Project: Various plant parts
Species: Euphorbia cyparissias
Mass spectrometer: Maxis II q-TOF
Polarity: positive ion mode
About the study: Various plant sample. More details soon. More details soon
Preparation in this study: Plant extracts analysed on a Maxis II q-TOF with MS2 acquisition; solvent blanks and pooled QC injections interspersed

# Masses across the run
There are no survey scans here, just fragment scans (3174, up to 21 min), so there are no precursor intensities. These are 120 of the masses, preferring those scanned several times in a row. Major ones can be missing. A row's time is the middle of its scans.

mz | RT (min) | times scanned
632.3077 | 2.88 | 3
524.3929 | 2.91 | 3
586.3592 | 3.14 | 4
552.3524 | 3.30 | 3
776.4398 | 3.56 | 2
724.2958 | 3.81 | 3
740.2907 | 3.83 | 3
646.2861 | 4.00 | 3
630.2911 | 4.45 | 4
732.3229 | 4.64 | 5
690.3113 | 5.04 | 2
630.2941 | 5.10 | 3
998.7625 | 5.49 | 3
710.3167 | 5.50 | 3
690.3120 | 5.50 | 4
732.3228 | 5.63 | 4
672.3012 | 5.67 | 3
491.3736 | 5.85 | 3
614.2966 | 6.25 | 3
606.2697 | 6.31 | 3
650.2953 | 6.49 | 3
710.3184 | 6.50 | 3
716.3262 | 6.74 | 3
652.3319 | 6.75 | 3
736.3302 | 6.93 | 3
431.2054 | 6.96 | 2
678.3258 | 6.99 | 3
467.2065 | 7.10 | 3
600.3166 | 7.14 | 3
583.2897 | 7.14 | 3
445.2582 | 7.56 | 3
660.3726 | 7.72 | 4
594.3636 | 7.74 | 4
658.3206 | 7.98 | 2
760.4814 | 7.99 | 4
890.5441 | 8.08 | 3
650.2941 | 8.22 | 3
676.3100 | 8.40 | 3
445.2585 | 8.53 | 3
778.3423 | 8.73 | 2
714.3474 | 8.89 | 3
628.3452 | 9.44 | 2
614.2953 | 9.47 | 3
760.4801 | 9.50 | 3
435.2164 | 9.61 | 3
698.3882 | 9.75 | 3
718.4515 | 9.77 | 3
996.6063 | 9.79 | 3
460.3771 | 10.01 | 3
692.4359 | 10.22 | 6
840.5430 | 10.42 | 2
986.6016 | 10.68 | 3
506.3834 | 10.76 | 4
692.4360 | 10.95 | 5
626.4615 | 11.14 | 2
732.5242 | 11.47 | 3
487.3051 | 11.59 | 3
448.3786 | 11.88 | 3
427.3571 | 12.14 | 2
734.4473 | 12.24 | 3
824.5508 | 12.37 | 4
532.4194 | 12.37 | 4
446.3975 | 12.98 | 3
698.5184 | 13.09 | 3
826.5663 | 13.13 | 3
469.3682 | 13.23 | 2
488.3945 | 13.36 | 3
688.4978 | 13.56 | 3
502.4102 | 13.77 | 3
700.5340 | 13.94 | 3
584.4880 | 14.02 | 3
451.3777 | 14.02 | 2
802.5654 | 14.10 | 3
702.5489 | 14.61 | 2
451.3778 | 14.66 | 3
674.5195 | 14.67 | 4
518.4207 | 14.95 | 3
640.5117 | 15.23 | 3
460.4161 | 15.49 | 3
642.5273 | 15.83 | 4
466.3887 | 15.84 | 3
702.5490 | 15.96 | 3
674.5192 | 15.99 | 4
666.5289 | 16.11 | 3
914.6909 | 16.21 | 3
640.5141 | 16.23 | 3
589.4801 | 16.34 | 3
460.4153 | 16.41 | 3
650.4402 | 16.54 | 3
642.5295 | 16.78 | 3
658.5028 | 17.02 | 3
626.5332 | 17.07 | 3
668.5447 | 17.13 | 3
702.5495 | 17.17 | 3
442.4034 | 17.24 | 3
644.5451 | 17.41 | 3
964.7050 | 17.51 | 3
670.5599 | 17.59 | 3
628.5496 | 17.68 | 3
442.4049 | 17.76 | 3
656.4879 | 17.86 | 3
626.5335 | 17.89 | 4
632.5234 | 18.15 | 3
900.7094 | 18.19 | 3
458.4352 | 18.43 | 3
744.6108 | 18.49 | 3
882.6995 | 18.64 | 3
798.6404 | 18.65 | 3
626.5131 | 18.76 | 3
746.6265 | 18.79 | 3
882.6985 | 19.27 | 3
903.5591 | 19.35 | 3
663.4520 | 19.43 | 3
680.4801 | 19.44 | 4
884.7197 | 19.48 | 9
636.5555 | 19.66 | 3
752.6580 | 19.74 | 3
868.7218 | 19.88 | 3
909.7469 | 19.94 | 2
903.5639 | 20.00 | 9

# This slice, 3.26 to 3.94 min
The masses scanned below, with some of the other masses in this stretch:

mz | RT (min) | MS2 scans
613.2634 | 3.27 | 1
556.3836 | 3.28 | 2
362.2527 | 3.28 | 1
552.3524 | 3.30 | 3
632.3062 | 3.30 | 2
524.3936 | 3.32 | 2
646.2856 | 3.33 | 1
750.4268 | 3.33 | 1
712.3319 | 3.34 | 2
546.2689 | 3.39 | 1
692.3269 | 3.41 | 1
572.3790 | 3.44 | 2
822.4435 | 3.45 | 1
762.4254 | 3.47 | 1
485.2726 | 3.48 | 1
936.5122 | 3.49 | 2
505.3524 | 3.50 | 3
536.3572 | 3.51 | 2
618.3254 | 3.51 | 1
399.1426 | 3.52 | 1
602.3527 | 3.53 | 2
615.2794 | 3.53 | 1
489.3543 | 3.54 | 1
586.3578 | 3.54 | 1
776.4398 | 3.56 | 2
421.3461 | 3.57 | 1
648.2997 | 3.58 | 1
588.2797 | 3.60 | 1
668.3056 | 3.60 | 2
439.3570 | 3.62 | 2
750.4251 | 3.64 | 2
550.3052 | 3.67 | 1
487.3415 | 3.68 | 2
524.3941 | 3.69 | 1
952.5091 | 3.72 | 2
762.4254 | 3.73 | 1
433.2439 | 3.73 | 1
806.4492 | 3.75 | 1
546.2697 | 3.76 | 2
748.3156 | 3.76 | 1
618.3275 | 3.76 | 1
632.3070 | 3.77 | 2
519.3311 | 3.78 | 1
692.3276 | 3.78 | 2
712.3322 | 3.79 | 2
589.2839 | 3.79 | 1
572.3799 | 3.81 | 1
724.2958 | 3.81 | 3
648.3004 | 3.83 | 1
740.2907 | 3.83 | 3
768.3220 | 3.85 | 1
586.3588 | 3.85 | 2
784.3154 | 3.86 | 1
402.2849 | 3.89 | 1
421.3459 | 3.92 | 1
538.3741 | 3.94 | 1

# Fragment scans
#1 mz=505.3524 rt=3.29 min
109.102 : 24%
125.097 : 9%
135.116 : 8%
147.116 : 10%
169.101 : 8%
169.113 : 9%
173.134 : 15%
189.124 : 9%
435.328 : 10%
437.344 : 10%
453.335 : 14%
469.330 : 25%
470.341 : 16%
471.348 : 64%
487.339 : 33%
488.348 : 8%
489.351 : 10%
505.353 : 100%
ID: Ion formula C30H49O6+; adduct and structure open.
Assigned peaks: 109.102 = C8H13+; 125.097 = C8H13O+; 135.116 = C10H15+; 147.116 = C11H15+; 169.101 = C13H13+; 469.330 = C30H45O4+ (2 H2O lost); 487.339 = C30H47O5+ (H2O lost); 505.353 = C30H49O6+ (precursor)

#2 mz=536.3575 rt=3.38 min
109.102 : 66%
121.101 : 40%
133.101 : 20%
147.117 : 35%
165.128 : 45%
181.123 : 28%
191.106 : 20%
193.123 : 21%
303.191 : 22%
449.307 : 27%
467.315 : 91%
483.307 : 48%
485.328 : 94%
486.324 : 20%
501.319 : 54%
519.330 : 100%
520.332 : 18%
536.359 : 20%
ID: Ion formula C30H50NO7+; adduct and structure open.
Assigned peaks: 109.102 = C8H13+; 147.117 = C11H15+; 165.128 = C11H17O+; 181.123 = C11H17O2+; 191.106 = C12H15O2+; 193.123 = C12H17O2+; 303.191 = C19H27O3+; 483.307 = C30H43O5+ (2 H2O + NH3 lost); 486.324 = C29H44NO5+; 501.319 = C30H45O6+ (H2O + NH3 lost); 519.330 = C30H47O7+ (NH3 lost); 536.359 = C30H50NO7+ (precursor)

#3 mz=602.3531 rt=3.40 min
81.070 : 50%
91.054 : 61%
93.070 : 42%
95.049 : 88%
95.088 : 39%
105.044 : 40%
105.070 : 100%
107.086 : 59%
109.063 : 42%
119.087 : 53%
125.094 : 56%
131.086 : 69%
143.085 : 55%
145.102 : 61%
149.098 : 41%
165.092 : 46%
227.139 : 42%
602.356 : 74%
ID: By mass alone: 107.086 C8H11+, 93.070 C7H9+.

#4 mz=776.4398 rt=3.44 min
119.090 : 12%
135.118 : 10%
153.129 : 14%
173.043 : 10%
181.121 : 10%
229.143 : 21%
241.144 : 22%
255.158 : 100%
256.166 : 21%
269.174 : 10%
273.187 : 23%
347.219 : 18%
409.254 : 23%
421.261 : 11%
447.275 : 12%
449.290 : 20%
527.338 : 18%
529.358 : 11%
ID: By mass alone: 135.118 C10H15+.

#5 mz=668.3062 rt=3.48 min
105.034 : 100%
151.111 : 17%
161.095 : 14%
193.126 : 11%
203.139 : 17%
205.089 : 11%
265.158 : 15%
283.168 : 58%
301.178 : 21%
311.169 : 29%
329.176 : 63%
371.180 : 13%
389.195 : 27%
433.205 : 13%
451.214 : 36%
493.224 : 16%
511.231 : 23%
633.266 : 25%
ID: Ion C36H46NO11+, likely [M+NH4]+ of C36H42O11; structure open.
Assigned peaks: 105.034 = C7H5O+; 151.111 = C10H15O+; 161.095 = C11H13O+; 265.158 = C19H21O+; 283.168 = C19H23O2+; 301.178 = C19H25O3+; 311.169 = C13H27O8+; 389.195 = C22H29O6+; 433.205 = C20H33O10+; 493.224 = C29H33O7+; 511.231 = C29H35O8+; 633.266 = C36H41O10+ (H2O + NH3 lost)

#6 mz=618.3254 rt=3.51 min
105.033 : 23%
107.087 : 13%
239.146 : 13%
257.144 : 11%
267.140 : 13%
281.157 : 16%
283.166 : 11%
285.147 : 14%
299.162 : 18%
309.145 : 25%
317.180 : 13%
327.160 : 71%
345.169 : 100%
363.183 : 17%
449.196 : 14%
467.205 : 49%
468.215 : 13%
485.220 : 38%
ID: Ion C33H48NO10+, likely [M+NH4]+ of C33H44O10; structure open. This scan alone may not settle the call.
Assigned peaks: 105.033 = C7H5O+; 107.087 = C8H11+; 239.146 = C10H23O6+; 281.157 = C12H25O7+; 283.166 = C19H23O2+; 285.147 = C18H21O3+; 299.162 = C19H23O3+; 309.145 = C20H21O3+; 327.160 = C20H23O4+; 345.169 = C20H25O5+; 485.220 = C27H33O8+

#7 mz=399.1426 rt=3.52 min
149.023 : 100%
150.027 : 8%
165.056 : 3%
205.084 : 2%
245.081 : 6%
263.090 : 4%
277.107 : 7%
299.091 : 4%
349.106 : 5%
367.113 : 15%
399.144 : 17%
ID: Ion C22H23O7+, likely [M+H]+ of C22H22O7; structure open.
Assigned peaks: 149.023 = C8H5O3+; 245.081 = C14H13O4+; 263.090 = C14H15O5+; 277.107 = C15H17O5+; 299.091 = C17H15O5+; 349.106 = C21H17O5+; 367.113 = C21H19O6+ (CH4O lost); 399.144 = C22H23O7+ (precursor)

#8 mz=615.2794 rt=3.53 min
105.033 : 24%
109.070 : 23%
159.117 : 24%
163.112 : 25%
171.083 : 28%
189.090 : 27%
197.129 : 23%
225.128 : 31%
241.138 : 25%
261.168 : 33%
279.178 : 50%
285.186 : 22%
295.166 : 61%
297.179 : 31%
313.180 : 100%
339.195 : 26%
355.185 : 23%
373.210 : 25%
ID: Tentative composition C33H43O11+.
Assigned peaks: 105.033 = C7H5O+; 159.117 = C12H15+; 163.112 = C11H15O+; 189.090 = C12H13O2+; 225.128 = C16H17O+; 261.168 = C13H25O5+; 279.178 = C13H27O6+; 285.186 = C19H25O2+; 295.166 = C20H23O2+; 313.180 = C20H25O3+; 339.195 = C22H27O3+; 373.210 = C15H33O10+

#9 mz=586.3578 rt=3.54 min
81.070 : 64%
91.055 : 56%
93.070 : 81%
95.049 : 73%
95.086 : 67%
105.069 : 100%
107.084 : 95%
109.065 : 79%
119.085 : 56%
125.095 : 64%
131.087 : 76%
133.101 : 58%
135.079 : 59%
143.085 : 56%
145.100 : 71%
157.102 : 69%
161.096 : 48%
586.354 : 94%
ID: Ion C30H52NO10+, likely [M+NH4]+ of C30H48O10; structure open.
Assigned peaks: 81.070 = C6H9+; 91.055 = C7H7+; 93.070 = C7H9+; 95.049 = C6H7O+; 95.086 = C7H11+; 105.069 = C8H9+; 107.084 = C8H11+; 109.065 = C7H9O+; 119.085 = C9H11+; 125.095 = C8H13O+; 131.087 = C10H11+; 135.079 = C9H11O+; 143.085 = C11H11+; 145.100 = C11H13+; 157.102 = C12H13+; 161.096 = C11H13O+; 586.354 = C30H52NO10+ (precursor)

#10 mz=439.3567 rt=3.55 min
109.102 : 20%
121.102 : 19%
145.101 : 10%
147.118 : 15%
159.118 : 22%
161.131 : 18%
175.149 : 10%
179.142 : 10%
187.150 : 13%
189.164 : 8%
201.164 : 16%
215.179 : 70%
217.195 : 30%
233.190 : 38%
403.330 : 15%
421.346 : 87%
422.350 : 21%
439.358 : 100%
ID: Ion formula C30H47O2+; adduct and structure open.
Assigned peaks: 109.102 = C8H13+; 145.101 = C11H13+; 147.118 = C11H15+; 159.118 = C12H15+; 161.131 = C12H17+; 175.149 = C13H19+; 179.142 = C12H19O+; 189.164 = C14H21+; 201.164 = C15H21+; 215.179 = C16H23+; 217.195 = C16H25+; 233.190 = C16H25O+; 421.346 = C30H45O+ (H2O lost); 439.358 = C30H47O2+ (precursor)

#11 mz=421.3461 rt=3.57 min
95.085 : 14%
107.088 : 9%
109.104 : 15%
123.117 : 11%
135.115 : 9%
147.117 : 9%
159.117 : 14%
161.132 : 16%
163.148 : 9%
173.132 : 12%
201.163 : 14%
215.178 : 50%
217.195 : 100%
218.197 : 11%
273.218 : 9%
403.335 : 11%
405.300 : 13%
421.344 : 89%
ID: Ion formula C30H45O+; adduct and structure open.
Assigned peaks: 95.085 = C7H11+; 123.117 = C9H15+; 135.115 = C10H15+; 147.117 = C11H15+; 159.117 = C12H15+; 161.132 = C12H17+; 163.148 = C12H19+; 173.132 = C13H17+; 201.163 = C15H21+; 215.178 = C16H23+; 217.195 = C16H25+; 273.218 = C19H29O+; 403.335 = C30H43+ (H2O lost); 421.344 = C30H45O+ (precursor)

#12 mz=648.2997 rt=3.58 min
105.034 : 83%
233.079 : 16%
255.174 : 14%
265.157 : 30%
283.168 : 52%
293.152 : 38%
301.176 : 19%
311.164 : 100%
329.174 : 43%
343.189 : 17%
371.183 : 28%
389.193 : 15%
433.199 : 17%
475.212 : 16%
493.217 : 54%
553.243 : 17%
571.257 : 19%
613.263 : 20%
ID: Ion formula C33H46NO12+; adduct and structure open.
Assigned peaks: 105.034 = C7H5O+; 233.079 = C13H13O4+; 255.174 = C18H23O+; 265.157 = C19H21O+; 283.168 = C19H23O2+; 293.152 = C20H21O2+; 301.176 = C19H25O3+; 311.164 = C20H23O3+; 329.174 = C20H25O4+; 343.189 = C21H27O4+; 371.183 = C22H27O5+; 389.193 = C22H29O6+; 475.212 = C22H35O11+; 553.243 = C31H37O9+; 571.257 = C31H39O10+ (C2H7NO2 lost); 613.263 = C33H41O11+ (H2O + NH3 lost)

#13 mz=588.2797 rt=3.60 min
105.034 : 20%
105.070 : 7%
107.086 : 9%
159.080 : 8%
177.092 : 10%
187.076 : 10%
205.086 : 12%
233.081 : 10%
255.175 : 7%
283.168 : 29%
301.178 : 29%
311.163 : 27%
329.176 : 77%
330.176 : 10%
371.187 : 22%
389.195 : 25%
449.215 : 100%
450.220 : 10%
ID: Ion C31H42NO10+, likely [M+NH4]+ of C31H38O10; structure open. Likely class: Prenol lipids.
Assigned peaks: 105.034 = C7H5O+; 105.070 = C8H9+; 107.086 = C8H11+; 159.080 = C11H11O+; 177.092 = C11H13O2+; 187.076 = C12H11O2+; 205.086 = C12H13O3+; 233.081 = C13H13O4+; 255.175 = C18H23O+; 283.168 = C19H23O2+; 301.178 = C19H25O3+; 311.163 = C20H23O3+; 329.176 = C20H25O4+; 389.195 = C22H29O6+; 449.215 = C24H33O8+

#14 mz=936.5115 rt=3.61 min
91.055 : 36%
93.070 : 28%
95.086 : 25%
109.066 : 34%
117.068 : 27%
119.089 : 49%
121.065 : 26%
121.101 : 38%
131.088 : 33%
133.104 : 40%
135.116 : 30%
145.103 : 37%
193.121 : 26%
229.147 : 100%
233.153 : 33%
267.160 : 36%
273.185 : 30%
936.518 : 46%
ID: By mass alone: 95.086 C7H11+, 93.070 C7H9+.

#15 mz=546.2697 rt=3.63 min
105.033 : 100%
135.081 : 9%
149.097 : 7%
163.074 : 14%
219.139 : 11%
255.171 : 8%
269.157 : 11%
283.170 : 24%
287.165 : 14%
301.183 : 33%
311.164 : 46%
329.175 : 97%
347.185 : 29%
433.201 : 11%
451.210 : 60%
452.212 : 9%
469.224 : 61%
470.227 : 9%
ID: Ion formula C29H40NO9+; adduct and structure open.
Assigned peaks: 105.033 = C7H5O+; 135.081 = C9H11O+; 149.097 = C10H13O+; 163.074 = C10H11O2+; 219.139 = C14H19O2+; 255.171 = C18H23O+; 269.157 = C11H25O7+; 283.170 = C19H23O2+; 287.165 = C18H23O3+; 311.164 = C20H23O3+; 329.175 = C20H25O4+; 347.185 = C20H27O5+; 433.201 = C27H29O5+; 451.210 = C27H31O6+; 469.224 = C27H33O7+ (C2H7NO2 lost)

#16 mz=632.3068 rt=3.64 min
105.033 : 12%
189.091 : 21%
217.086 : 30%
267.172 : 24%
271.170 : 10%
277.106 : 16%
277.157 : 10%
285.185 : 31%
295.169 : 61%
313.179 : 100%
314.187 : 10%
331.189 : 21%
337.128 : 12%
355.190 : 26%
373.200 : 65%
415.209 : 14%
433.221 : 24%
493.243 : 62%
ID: Ion C33H46NO11+, likely [M+NH4]+ of C33H42O11; structure open.
Assigned peaks: 105.033 = C7H5O+; 189.091 = C12H13O2+; 217.086 = C13H13O3+; 267.172 = C19H23O+; 271.170 = C18H23O2+; 277.106 = C15H17O5+; 277.157 = C20H21O+; 285.185 = C19H25O2+; 295.169 = C20H23O2+; 313.179 = C20H25O3+; 331.189 = C20H27O4+; 337.128 = C17H21O7+; 355.190 = C22H27O4+; 373.200 = C22H29O5+; 415.209 = C24H31O6+; 433.221 = C24H33O7+; 493.243 = C26H37O9+

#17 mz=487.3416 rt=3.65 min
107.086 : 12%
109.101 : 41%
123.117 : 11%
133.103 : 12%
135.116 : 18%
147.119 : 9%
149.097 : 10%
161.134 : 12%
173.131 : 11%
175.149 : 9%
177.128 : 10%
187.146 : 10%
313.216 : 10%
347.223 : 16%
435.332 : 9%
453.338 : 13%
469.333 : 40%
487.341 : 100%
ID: Ion formula C30H47O5+; adduct and structure open.
Assigned peaks: 107.086 = C8H11+; 109.101 = C8H13+; 123.117 = C9H15+; 135.116 = C10H15+; 149.097 = C10H13O+; 173.131 = C13H17+; 175.149 = C13H19+; 177.128 = C12H17O+; 187.146 = C14H19+; 313.216 = C21H29O2+; 347.223 = C21H31O4+; 469.333 = C30H45O4+ (H2O lost); 487.341 = C30H47O5+ (precursor)

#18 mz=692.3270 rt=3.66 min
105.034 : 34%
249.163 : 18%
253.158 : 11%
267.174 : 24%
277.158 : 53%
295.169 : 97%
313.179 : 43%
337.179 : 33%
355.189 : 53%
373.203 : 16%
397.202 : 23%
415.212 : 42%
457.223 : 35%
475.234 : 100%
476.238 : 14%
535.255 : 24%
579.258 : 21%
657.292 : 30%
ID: Ion C35H50NO13+, likely [M+NH4]+ of C35H46O13; structure open. Likely class: Prenol lipids.
Assigned peaks: 105.034 = C7H5O+; 249.163 = C19H21+; 253.158 = C18H21O+; 267.174 = C19H23O+; 277.158 = C20H21O+; 295.169 = C20H23O2+; 313.179 = C20H25O3+; 337.179 = C22H25O3+; 355.189 = C22H27O4+; 535.255 = C28H39O10+; 579.258 = C33H39O9+; 657.292 = C35H45O12+ (H2O + NH3 lost)

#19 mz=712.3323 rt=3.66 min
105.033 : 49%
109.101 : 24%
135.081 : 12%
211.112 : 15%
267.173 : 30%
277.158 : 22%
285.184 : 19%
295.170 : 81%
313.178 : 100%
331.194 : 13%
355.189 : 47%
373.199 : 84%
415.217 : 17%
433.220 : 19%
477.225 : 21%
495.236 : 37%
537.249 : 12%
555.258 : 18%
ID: Ion C38H50NO12+, likely [M+NH4]+ of C38H46O12; structure open.
Assigned peaks: 105.033 = C7H5O+; 109.101 = C8H13+; 135.081 = C9H11O+; 211.112 = C15H15O+; 267.173 = C19H23O+; 277.158 = C20H21O+; 285.184 = C19H25O2+; 295.170 = C20H23O2+; 313.178 = C20H25O3+; 355.189 = C22H27O4+; 415.217 = C17H35O11+; 433.220 = C24H33O7+; 477.225 = C29H33O6+; 495.236 = C29H35O7+; 537.249 = C31H37O8+; 555.258 = C31H39O9+

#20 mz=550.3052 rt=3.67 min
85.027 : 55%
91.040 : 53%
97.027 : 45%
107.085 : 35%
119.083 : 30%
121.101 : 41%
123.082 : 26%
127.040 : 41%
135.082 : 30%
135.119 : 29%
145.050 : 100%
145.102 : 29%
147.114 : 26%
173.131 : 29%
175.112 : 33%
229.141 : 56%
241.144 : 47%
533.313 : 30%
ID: Tentative composition C29H44NO9+. This scan alone may not settle the call.
Assigned peaks: 85.027 = C4H5O2+; 91.040 = C3H7O3+; 97.027 = C5H5O2+; 107.085 = C8H11+; 123.082 = C8H11O+; 127.040 = C6H7O3+; 135.082 = C9H11O+; 145.050 = C6H9O4+; 145.102 = C11H13+; 173.131 = C13H17+; 175.112 = C12H15O+; 229.141 = C12H21O4+; 241.144 = C13H21O4+

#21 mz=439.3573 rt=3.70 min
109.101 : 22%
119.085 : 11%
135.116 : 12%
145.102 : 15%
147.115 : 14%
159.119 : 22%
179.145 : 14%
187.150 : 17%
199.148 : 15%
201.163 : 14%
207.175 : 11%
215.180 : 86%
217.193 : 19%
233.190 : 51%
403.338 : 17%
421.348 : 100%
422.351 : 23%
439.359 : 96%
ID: Ion formula C30H47O2+; adduct and structure open.
Assigned peaks: 109.101 = C8H13+; 119.085 = C9H11+; 135.116 = C10H15+; 145.102 = C11H13+; 147.115 = C11H15+; 199.148 = C15H19+; 201.163 = C15H21+; 207.175 = C14H23O+; 215.180 = C16H23+; 217.193 = C16H25+; 233.190 = C16H25O+; 403.338 = C30H43+ (2 H2O lost); 421.348 = C30H45O+ (H2O lost); 439.359 = C30H47O2+ (precursor)

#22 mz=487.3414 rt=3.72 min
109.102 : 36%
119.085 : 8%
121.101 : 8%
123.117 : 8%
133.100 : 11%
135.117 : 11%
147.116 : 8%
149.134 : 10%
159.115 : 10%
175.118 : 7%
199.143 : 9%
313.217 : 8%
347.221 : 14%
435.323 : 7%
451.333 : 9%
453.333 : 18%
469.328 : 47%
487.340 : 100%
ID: Ion formula C30H47O5+; adduct and structure open.
Assigned peaks: 109.102 = C8H13+; 119.085 = C9H11+; 123.117 = C9H15+; 135.117 = C10H15+; 147.116 = C11H15+; 159.115 = C12H15+; 313.217 = C21H29O2+; 347.221 = C21H31O4+; 469.328 = C30H45O4+ (H2O lost); 487.340 = C30H47O5+ (precursor)

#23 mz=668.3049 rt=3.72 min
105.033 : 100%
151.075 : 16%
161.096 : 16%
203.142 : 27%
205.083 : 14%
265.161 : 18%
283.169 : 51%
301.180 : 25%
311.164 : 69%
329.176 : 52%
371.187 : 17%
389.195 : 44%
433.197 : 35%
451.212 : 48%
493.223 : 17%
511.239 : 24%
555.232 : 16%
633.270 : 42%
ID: Ion formula C36H46NO11+; adduct and structure open.
Assigned peaks: 105.033 = C7H5O+; 151.075 = C9H11O2+; 161.096 = C11H13O+; 203.142 = C14H19O+; 265.161 = C19H21O+; 283.169 = C19H23O2+; 301.180 = C19H25O3+; 311.164 = C20H23O3+; 389.195 = C22H29O6+; 433.197 = C27H29O5+; 493.223 = C29H33O7+; 555.232 = C34H35O7+; 633.270 = C36H41O10+ (H2O + NH3 lost)

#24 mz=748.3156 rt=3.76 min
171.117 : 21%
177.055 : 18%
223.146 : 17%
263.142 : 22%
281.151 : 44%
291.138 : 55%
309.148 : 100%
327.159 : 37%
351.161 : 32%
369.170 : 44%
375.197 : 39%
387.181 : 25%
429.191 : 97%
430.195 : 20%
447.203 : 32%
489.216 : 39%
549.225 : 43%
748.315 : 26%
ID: Ion formula C37H50NO15+; adduct and structure open.
Assigned peaks: 171.117 = C13H15+; 177.055 = C10H9O3+; 223.146 = C17H19+; 263.142 = C19H19O+; 281.151 = C19H21O2+; 291.138 = C20H19O2+; 309.148 = C20H21O3+; 327.159 = C20H23O4+; 369.170 = C22H25O5+; 748.315 = C37H50NO15+ (precursor)

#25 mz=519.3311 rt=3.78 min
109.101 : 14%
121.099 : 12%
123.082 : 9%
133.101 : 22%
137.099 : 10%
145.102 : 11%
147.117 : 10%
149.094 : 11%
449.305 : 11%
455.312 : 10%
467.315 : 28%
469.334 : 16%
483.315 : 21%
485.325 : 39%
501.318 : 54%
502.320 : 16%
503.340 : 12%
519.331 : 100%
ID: Tentative composition C30H47O7+. Another ion of the same compound would help confirm this.
Assigned peaks: 109.101 = C8H13+; 123.082 = C8H11O+; 145.102 = C11H13+; 147.117 = C11H15+; 149.094 = C10H13O+; 455.312 = C29H43O4+ (CH2O2 + H2O lost); 483.315 = C30H43O5+ (2 H2O lost); 501.318 = C30H45O6+ (H2O lost); 519.331 = C30H47O7+ (precursor)

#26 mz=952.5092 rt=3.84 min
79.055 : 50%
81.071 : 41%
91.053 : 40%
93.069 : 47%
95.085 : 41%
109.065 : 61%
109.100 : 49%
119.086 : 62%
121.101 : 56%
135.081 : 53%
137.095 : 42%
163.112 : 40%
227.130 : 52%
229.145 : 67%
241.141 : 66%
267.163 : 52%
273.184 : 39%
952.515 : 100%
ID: Tentative composition C45H78NO20+. This scan alone may not settle the call.
Assigned peaks: 79.055 = C6H7+; 81.071 = C6H9+; 91.053 = C7H7+; 93.069 = C7H9+; 95.085 = C7H11+; 109.065 = C7H9O+; 109.100 = C8H13+; 119.086 = C9H11+; 135.081 = C9H11O+; 137.095 = C9H13O+; 163.112 = C11H15O+; 241.141 = C13H21O4+; 273.184 = C18H25O2+; 952.515 = C45H78NO20+ (precursor)

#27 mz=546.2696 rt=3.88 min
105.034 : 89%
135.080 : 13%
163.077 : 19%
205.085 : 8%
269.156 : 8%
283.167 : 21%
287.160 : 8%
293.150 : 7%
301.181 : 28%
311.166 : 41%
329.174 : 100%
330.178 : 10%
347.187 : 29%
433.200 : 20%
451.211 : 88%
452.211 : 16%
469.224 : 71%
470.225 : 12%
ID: Ion C29H40NO9+, likely [M+NH4]+ of C29H36O9; structure open.
Assigned peaks: 105.034 = C7H5O+; 135.080 = C9H11O+; 163.077 = C10H11O2+; 205.085 = C12H13O3+; 269.156 = C11H25O7+; 283.167 = C19H23O2+; 287.160 = C18H23O3+; 293.150 = C20H21O2+; 301.181 = C19H25O3+; 311.166 = C20H23O3+; 329.174 = C20H25O4+; 347.187 = C20H27O5+; 433.200 = C27H29O5+; 451.211 = C27H31O6+; 469.224 = C27H33O7+ (C2H7NO2 lost)

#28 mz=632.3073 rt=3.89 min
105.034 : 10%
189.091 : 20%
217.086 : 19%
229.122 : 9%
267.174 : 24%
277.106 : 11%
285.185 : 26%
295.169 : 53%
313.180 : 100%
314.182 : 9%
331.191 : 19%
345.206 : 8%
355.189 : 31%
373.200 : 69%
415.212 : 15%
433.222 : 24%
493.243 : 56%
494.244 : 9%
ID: Ion C33H46NO11+, likely [M+NH4]+ of C33H42O11; structure open.
Assigned peaks: 105.034 = C7H5O+; 189.091 = C12H13O2+; 217.086 = C13H13O3+; 229.122 = C15H17O2+; 267.174 = C19H23O+; 277.106 = C15H17O5+; 285.185 = C19H25O2+; 295.169 = C20H23O2+; 313.180 = C20H25O3+; 331.191 = C20H27O4+; 345.206 = C21H29O4+; 355.189 = C22H27O4+; 373.200 = C22H29O5+; 415.212 = C24H31O6+; 433.222 = C24H33O7+; 493.243 = C26H37O9+

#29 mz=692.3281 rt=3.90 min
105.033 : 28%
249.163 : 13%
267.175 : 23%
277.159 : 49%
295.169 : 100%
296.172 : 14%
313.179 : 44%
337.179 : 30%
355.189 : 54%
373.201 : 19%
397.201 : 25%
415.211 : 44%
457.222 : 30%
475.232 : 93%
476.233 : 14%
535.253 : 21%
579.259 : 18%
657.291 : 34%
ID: Ion C35H50NO13+, likely [M+NH4]+ of C35H46O13; structure open. Likely class: Prenol lipids.
Assigned peaks: 105.033 = C7H5O+; 249.163 = C19H21+; 267.175 = C19H23O+; 277.159 = C20H21O+; 295.169 = C20H23O2+; 313.179 = C20H25O3+; 337.179 = C22H25O3+; 355.189 = C22H27O4+; 373.201 = C22H29O5+; 397.201 = C24H29O5+; 415.211 = C24H31O6+; 535.253 = C28H39O10+; 579.259 = C33H39O9+; 657.291 = C35H45O12+ (H2O + NH3 lost)

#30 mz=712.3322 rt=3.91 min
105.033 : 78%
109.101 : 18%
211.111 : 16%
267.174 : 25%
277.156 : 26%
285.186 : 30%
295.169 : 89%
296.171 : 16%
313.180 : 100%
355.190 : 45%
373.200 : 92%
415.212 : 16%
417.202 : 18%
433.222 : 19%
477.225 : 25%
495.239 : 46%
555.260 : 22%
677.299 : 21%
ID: Ion C38H50NO12+, likely [M+NH4]+ of C38H46O12; structure open.
Assigned peaks: 105.033 = C7H5O+; 109.101 = C8H13+; 211.111 = C15H15O+; 267.174 = C19H23O+; 277.156 = C20H21O+; 285.186 = C19H25O2+; 295.169 = C20H23O2+; 313.180 = C20H25O3+; 355.190 = C22H27O4+; 373.200 = C22H29O5+; 417.202 = C27H29O4+; 477.225 = C29H33O6+; 555.260 = C31H39O9+; 677.299 = C38H45O11+ (H2O + NH3 lost)

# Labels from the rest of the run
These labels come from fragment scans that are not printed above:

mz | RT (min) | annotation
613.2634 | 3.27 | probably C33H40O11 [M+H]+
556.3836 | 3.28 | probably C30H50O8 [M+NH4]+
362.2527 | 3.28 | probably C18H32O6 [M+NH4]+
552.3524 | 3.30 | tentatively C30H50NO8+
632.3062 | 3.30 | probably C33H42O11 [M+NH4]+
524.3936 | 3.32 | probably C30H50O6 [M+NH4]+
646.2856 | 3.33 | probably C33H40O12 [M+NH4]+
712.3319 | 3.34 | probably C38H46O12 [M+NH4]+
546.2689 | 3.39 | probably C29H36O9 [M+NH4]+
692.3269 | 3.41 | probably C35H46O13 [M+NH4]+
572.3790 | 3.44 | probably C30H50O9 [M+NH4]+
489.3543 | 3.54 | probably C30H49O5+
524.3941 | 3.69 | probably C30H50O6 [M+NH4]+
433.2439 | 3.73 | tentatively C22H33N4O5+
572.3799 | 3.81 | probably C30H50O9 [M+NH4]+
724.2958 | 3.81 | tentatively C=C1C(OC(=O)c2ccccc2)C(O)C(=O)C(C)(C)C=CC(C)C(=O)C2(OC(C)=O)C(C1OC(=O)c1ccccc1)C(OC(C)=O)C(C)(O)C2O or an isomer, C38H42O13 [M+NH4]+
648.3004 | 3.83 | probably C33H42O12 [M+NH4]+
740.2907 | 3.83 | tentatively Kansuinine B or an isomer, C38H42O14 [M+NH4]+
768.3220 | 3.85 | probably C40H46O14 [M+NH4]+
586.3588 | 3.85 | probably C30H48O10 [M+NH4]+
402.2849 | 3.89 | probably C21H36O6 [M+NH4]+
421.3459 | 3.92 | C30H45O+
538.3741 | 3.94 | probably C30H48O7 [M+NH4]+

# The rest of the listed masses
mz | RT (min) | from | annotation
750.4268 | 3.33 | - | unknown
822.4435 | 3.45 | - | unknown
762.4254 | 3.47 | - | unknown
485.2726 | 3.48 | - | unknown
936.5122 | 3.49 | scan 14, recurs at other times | unknown (perhaps background, or a peak's tail)
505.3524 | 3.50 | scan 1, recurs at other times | C30H49O6+ (perhaps background, or a peak's tail)
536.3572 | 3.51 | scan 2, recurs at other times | C30H50NO7+ (perhaps background, or a peak's tail)
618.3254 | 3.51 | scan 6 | probably C33H44O10 [M+NH4]+
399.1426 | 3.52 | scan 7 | probably C22H22O7 [M+H]+
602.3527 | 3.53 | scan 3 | unknown
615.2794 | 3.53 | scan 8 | tentatively C33H43O11+
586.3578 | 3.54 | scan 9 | probably C30H48O10 [M+NH4]+
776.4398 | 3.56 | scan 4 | unknown
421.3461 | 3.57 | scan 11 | C30H45O+
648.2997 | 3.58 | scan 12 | C33H46NO12+
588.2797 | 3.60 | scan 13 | probably C31H38O10 [M+NH4]+
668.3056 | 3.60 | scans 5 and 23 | probably C36H42O11 [M+NH4]+
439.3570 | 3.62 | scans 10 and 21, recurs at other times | C30H47O2+ (perhaps background, or a peak's tail)
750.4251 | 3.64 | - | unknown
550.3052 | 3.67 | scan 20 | tentatively C29H44NO9+
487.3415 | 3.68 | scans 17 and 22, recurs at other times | C30H47O5+ (perhaps background, or a peak's tail)
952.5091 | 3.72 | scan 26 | tentatively C45H78NO20+
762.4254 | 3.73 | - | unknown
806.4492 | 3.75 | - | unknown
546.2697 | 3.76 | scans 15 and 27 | probably C29H36O9 [M+NH4]+
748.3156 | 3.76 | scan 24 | C37H50NO15+
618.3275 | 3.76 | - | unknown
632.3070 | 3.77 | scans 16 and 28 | probably C33H42O11 [M+NH4]+
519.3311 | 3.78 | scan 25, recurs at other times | tentatively C30H47O7+ (perhaps background, or a peak's tail)
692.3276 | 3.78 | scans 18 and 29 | probably C35H46O13 [M+NH4]+
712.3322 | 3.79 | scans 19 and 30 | probably C38H46O12 [M+NH4]+
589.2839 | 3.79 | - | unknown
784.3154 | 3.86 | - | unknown